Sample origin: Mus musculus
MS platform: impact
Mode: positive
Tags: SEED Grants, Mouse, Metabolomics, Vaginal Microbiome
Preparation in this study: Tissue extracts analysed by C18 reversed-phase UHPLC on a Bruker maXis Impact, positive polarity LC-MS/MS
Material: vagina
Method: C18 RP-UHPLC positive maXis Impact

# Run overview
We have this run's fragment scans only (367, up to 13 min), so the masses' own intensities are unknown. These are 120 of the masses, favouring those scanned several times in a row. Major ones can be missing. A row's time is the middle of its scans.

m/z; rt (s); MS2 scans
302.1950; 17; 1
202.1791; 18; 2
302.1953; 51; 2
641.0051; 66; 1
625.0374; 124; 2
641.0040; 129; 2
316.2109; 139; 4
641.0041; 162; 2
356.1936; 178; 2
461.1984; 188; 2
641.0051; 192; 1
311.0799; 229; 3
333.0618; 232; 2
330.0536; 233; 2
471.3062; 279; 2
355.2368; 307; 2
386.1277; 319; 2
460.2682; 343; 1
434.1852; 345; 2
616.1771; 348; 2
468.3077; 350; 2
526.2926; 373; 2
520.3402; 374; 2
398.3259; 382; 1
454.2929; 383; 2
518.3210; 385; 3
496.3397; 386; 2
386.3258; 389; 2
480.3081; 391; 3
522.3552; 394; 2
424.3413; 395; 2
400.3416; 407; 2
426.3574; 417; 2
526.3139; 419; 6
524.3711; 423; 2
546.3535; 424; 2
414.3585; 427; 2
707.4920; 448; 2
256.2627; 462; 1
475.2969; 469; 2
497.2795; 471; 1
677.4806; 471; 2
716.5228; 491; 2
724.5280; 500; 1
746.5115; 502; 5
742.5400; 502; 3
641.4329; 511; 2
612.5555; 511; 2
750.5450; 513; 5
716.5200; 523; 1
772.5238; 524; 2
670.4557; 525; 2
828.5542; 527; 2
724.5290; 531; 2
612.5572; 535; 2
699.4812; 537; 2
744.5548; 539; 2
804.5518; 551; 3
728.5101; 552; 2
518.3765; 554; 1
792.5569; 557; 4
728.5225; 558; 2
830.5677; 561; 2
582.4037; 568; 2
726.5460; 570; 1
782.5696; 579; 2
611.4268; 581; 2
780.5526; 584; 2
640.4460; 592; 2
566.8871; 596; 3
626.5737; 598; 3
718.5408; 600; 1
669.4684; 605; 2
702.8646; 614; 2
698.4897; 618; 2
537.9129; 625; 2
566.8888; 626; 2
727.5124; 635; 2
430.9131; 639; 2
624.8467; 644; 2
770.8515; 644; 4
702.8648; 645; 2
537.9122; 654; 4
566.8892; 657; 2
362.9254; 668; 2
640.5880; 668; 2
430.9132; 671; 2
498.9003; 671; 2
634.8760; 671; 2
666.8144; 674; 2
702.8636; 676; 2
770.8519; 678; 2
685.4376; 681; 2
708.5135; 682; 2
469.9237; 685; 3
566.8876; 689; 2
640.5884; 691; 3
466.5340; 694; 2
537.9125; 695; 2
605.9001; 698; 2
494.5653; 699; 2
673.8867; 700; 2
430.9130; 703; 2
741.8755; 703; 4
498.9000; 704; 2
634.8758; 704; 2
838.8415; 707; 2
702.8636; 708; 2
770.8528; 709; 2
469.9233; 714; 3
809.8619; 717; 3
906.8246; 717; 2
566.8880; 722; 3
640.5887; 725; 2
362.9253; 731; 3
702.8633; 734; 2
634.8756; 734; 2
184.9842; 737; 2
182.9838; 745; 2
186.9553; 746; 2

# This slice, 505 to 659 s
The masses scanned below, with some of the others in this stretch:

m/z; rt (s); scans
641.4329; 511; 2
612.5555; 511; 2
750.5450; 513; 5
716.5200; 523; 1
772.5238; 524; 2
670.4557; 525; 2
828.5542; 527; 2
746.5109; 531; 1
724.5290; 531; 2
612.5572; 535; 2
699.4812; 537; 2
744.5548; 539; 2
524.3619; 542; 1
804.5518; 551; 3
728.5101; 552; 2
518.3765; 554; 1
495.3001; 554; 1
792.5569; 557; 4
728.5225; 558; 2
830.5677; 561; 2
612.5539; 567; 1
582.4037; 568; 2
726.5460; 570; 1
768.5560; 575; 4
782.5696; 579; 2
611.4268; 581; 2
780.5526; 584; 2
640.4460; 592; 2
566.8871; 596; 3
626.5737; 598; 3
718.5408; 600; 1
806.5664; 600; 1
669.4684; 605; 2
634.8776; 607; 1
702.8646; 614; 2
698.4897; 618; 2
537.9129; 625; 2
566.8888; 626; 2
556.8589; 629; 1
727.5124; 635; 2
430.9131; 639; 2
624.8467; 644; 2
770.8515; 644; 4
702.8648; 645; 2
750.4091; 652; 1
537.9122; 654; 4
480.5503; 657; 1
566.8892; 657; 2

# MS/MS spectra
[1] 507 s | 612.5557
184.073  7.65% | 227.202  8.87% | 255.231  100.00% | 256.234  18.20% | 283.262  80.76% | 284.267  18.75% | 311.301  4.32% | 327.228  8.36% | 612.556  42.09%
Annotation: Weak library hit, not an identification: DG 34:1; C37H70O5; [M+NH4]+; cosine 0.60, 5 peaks.

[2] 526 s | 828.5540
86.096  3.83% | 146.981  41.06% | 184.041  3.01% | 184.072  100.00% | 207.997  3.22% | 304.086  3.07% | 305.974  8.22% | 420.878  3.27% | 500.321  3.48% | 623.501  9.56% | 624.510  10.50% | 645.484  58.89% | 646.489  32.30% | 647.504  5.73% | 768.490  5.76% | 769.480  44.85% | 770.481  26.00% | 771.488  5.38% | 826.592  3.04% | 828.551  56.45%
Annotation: Tentative composition C46H80NNaO8P+. Class: Glycerophospholipids.
Peaks: 146.981 C2H5NaO4P+; 305.974 C10H6NNaO7P+; 768.490 C43H72NNaO7P+ (loss of C3H8O); 769.480 C43H71NaO8P+ (loss of C3H9N); 771.488 C43H73NaO8P+ (loss of C3H7N); 828.551 C46H80NNaO8P+ (precursor)

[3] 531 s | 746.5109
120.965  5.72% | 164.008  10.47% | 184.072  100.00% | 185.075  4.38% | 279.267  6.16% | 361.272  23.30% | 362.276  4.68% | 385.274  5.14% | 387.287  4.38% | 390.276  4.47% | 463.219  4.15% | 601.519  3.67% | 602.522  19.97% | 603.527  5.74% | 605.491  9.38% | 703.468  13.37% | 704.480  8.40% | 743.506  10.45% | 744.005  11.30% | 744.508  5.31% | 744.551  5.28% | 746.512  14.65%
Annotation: Tentative composition C41H74NNaO7P+.
Peaks: 164.008 C2H8NNaO4P+; 463.219 C23H37NaO6P+; 703.468 C39H69NaO7P+ (loss of C2H5N); 746.512 C41H74NNaO7P+ (precursor)

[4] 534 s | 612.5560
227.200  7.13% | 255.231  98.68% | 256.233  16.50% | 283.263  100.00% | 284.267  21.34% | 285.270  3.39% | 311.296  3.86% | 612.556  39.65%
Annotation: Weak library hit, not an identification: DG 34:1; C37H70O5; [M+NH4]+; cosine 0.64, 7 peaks. Candidate ion formulas, none certain: C37H74NO5+ 0.82. Under C37H74NO5+: assigned ions: 283.263 C18H35O2+, 255.231 C16H31O2+, 227.200 C14H27O2+.

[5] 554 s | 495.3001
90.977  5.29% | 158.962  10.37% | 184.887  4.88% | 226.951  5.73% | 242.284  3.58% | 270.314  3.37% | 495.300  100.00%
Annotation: Ion formula C29H45NaO3P+; adduct and structure open. This ion alone may not settle the call.

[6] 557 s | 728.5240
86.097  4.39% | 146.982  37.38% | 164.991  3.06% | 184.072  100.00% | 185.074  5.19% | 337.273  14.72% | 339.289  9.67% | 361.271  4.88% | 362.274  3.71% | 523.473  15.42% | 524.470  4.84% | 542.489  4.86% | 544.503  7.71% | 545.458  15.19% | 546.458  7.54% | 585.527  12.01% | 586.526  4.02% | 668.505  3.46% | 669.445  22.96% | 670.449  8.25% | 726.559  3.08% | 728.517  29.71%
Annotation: Tentative composition C38H76NNaO8P+. Class: Glycerophospholipids.
Peaks: 86.097 C5H12N+; 146.982 C2H5NaO4P+; 523.473 C33H63O4+; 524.470 C32H62NO4+; 669.445 C35H67NaO8P+ (loss of C3H9N); 728.517 C38H76NNaO8P+ (precursor)

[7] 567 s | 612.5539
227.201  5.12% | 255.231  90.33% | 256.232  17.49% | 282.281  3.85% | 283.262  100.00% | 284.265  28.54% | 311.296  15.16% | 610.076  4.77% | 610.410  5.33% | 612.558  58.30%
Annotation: Ion C37H74NO5+, likely [M]+ of C37H74NO5; structure open. This scan alone may not settle the call.
Peaks: 227.201 C14H27O2+; 255.231 C16H31O2+; 283.262 C18H35O2+; 311.296 C20H39O2+; 612.558 C37H74NO5+ (precursor)
Possible structures for C37H74NO5 [M]+ (probability): CCCCCCCCCCCCCCCC(=O)OCC[N+](C)(CCO)CCOC(=O)CCCCCCCCCCCCC (in silico) (0.15); none of these (0.85)

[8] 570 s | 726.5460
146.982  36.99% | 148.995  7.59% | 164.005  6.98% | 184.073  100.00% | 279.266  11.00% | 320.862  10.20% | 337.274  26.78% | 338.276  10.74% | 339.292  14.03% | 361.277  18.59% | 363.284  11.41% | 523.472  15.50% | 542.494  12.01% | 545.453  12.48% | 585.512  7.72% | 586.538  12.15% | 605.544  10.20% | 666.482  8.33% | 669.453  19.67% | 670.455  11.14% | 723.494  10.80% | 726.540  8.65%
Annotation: Ion C41H77NO7P+, likely [M+H]+ of C41H76NO7P; structure open. Class: Glycerophospholipids.
Peaks: 184.073 C5H15NO4P+; 279.266 C19H35O+; 337.274 C21H37O3+; 523.472 C33H63O4+; 542.494 C36H64NO2+; 545.453 C35H61O4+; 666.482 C38H69NO6P+ (loss of C3H8O); 726.540 C41H77NO7P+ (precursor)

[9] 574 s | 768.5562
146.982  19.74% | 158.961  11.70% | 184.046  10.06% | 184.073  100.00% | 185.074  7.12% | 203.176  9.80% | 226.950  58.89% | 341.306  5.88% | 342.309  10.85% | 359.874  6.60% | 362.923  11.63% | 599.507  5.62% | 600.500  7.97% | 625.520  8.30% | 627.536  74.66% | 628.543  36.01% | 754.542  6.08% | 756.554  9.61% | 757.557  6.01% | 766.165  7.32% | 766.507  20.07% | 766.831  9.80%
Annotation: Ion formula C43H79NO8P+; adduct and structure open. Class: Glycerophospholipids.
Peaks: 184.073 C5H15NO4P+; 341.306 C21H41O3+; 600.500 C38H66NO4+; 627.536 C41H71O4+; 628.543 C37H75NO4P+; 754.542 C42H77NO8P+ (loss of CH2)

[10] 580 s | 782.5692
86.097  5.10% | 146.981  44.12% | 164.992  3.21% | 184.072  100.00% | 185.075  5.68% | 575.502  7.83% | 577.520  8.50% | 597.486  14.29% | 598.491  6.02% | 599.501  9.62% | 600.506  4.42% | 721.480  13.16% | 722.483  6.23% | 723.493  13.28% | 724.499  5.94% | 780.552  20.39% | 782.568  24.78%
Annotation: Tentative composition C42H82NNaO8P+. Class: Glycerophospholipids.
Peaks: 86.097 C5H12N+; 146.981 C2H5NaO4P+; 723.493 C39H73NaO8P+ (loss of C3H9N); 782.568 C42H82NNaO8P+ (precursor)

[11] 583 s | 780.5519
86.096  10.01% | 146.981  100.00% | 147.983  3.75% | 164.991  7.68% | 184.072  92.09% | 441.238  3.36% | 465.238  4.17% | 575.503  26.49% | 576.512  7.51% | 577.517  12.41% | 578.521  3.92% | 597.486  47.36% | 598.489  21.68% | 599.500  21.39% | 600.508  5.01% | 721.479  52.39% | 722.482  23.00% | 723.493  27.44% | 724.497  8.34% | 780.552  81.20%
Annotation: Tentative composition C42H80NNaO8P+. Class: Glycerophospholipids.
Peaks: 86.096 C5H12N+; 146.981 C2H5NaO4P+; 164.991 C2H7NaO5P+; 465.238 C23H39NaO6P+; 721.479 C39H71NaO8P+ (loss of C3H9N); 723.493 C39H73NaO8P+ (loss of C3H7N); 780.552 C42H80NNaO8P+ (precursor)

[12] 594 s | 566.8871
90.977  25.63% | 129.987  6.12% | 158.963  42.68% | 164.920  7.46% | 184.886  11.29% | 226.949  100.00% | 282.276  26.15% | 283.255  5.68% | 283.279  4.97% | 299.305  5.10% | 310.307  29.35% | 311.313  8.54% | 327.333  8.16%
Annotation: Likely salt cluster ion.

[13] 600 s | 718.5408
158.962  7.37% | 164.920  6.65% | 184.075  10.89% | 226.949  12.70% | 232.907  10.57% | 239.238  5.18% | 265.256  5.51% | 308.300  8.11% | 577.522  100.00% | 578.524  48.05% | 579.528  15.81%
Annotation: Tentative composition C39H77NO8P+. This scan alone may not settle the call.
Peaks: 184.075 C12H10NO+; 239.238 C16H31O+; 577.522 C37H69O4+

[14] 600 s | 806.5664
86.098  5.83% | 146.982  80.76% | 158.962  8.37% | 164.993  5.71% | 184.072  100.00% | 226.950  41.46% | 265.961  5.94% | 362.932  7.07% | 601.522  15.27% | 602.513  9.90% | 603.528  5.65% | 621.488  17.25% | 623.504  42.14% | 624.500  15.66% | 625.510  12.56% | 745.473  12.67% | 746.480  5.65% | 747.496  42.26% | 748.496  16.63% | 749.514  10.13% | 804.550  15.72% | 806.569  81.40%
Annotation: Ion C46H81NO8P+, likely [M+H]+ of C46H80NO8P; structure open. This scan alone may not settle the call.
Peaks: 184.072 C5H15NO4P+; 602.513 C38H68NO4+; 747.496 C43H72O8P+ (loss of C3H9N); 748.496 C42H71NO8P+ (loss of C4H10); 749.514 C43H74O8P+ (loss of C3H7N); 806.569 C46H81NO8P+ (precursor)

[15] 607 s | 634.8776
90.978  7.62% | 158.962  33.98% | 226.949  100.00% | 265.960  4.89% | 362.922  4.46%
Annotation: Likely salt cluster ion.

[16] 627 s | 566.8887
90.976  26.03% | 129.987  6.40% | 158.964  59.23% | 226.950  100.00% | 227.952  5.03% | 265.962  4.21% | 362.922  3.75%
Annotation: Likely salt cluster ion.

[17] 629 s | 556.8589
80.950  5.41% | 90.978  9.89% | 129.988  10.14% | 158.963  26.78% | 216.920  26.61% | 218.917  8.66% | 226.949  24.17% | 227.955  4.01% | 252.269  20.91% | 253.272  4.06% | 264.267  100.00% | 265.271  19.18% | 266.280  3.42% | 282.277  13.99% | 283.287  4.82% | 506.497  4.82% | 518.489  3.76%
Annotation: Likely inorganic or metal-containing ion. This scan alone may not settle the call.

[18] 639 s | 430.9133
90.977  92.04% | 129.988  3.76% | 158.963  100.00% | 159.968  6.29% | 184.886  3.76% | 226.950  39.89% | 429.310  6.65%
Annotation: Likely salt cluster ion.

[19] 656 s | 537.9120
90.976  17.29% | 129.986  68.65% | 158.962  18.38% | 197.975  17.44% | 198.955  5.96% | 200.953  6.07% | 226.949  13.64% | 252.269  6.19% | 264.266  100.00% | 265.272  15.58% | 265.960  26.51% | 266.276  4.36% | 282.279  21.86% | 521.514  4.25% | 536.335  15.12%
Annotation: Likely inorganic or metal-containing ion. This scan alone may not settle the call.

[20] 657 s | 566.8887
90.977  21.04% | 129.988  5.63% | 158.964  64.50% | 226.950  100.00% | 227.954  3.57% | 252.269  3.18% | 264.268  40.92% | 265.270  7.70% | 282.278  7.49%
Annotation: Likely salt cluster ion.

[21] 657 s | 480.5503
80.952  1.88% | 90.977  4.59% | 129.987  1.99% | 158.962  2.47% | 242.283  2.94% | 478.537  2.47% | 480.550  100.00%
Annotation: Ion formula C33H70N+; adduct and structure open. This scan alone may not settle the call.

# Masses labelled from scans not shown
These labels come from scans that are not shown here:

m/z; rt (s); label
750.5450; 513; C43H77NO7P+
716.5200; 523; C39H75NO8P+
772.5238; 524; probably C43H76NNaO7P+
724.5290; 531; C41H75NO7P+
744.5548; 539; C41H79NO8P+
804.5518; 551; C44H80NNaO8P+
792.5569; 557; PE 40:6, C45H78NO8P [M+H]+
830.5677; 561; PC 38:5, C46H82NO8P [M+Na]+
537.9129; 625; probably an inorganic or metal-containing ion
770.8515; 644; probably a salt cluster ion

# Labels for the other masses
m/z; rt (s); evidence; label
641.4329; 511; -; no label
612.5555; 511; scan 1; no label
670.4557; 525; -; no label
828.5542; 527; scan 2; tentatively C46H80NNaO8P+
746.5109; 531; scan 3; tentatively C41H74NNaO7P+
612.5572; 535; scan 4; no label
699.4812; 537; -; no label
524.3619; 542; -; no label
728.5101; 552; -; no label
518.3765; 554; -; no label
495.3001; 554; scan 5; probably C29H45NaO3P+
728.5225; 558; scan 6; tentatively C38H76NNaO8P+
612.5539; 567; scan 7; probably C37H74NO5 [M]+
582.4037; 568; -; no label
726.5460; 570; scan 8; probably C41H76NO7P [M+H]+
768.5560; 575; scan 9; C43H79NO8P+
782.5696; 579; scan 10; tentatively C42H82NNaO8P+
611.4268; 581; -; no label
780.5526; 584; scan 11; tentatively C42H80NNaO8P+
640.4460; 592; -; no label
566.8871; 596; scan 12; probably a salt cluster ion
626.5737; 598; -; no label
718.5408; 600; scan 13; tentatively C39H77NO8P+
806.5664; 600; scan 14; probably C46H80NO8P [M+H]+
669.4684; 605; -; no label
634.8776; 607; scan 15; probably a salt cluster ion
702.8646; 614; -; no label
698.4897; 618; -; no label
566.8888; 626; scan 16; probably a salt cluster ion
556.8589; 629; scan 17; probably an inorganic or metal-containing ion
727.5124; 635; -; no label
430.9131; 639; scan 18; probably a salt cluster ion
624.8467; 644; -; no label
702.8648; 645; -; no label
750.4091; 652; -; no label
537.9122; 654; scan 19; probably an inorganic or metal-containing ion
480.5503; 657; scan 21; probably C33H70N+
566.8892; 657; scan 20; probably a salt cluster ion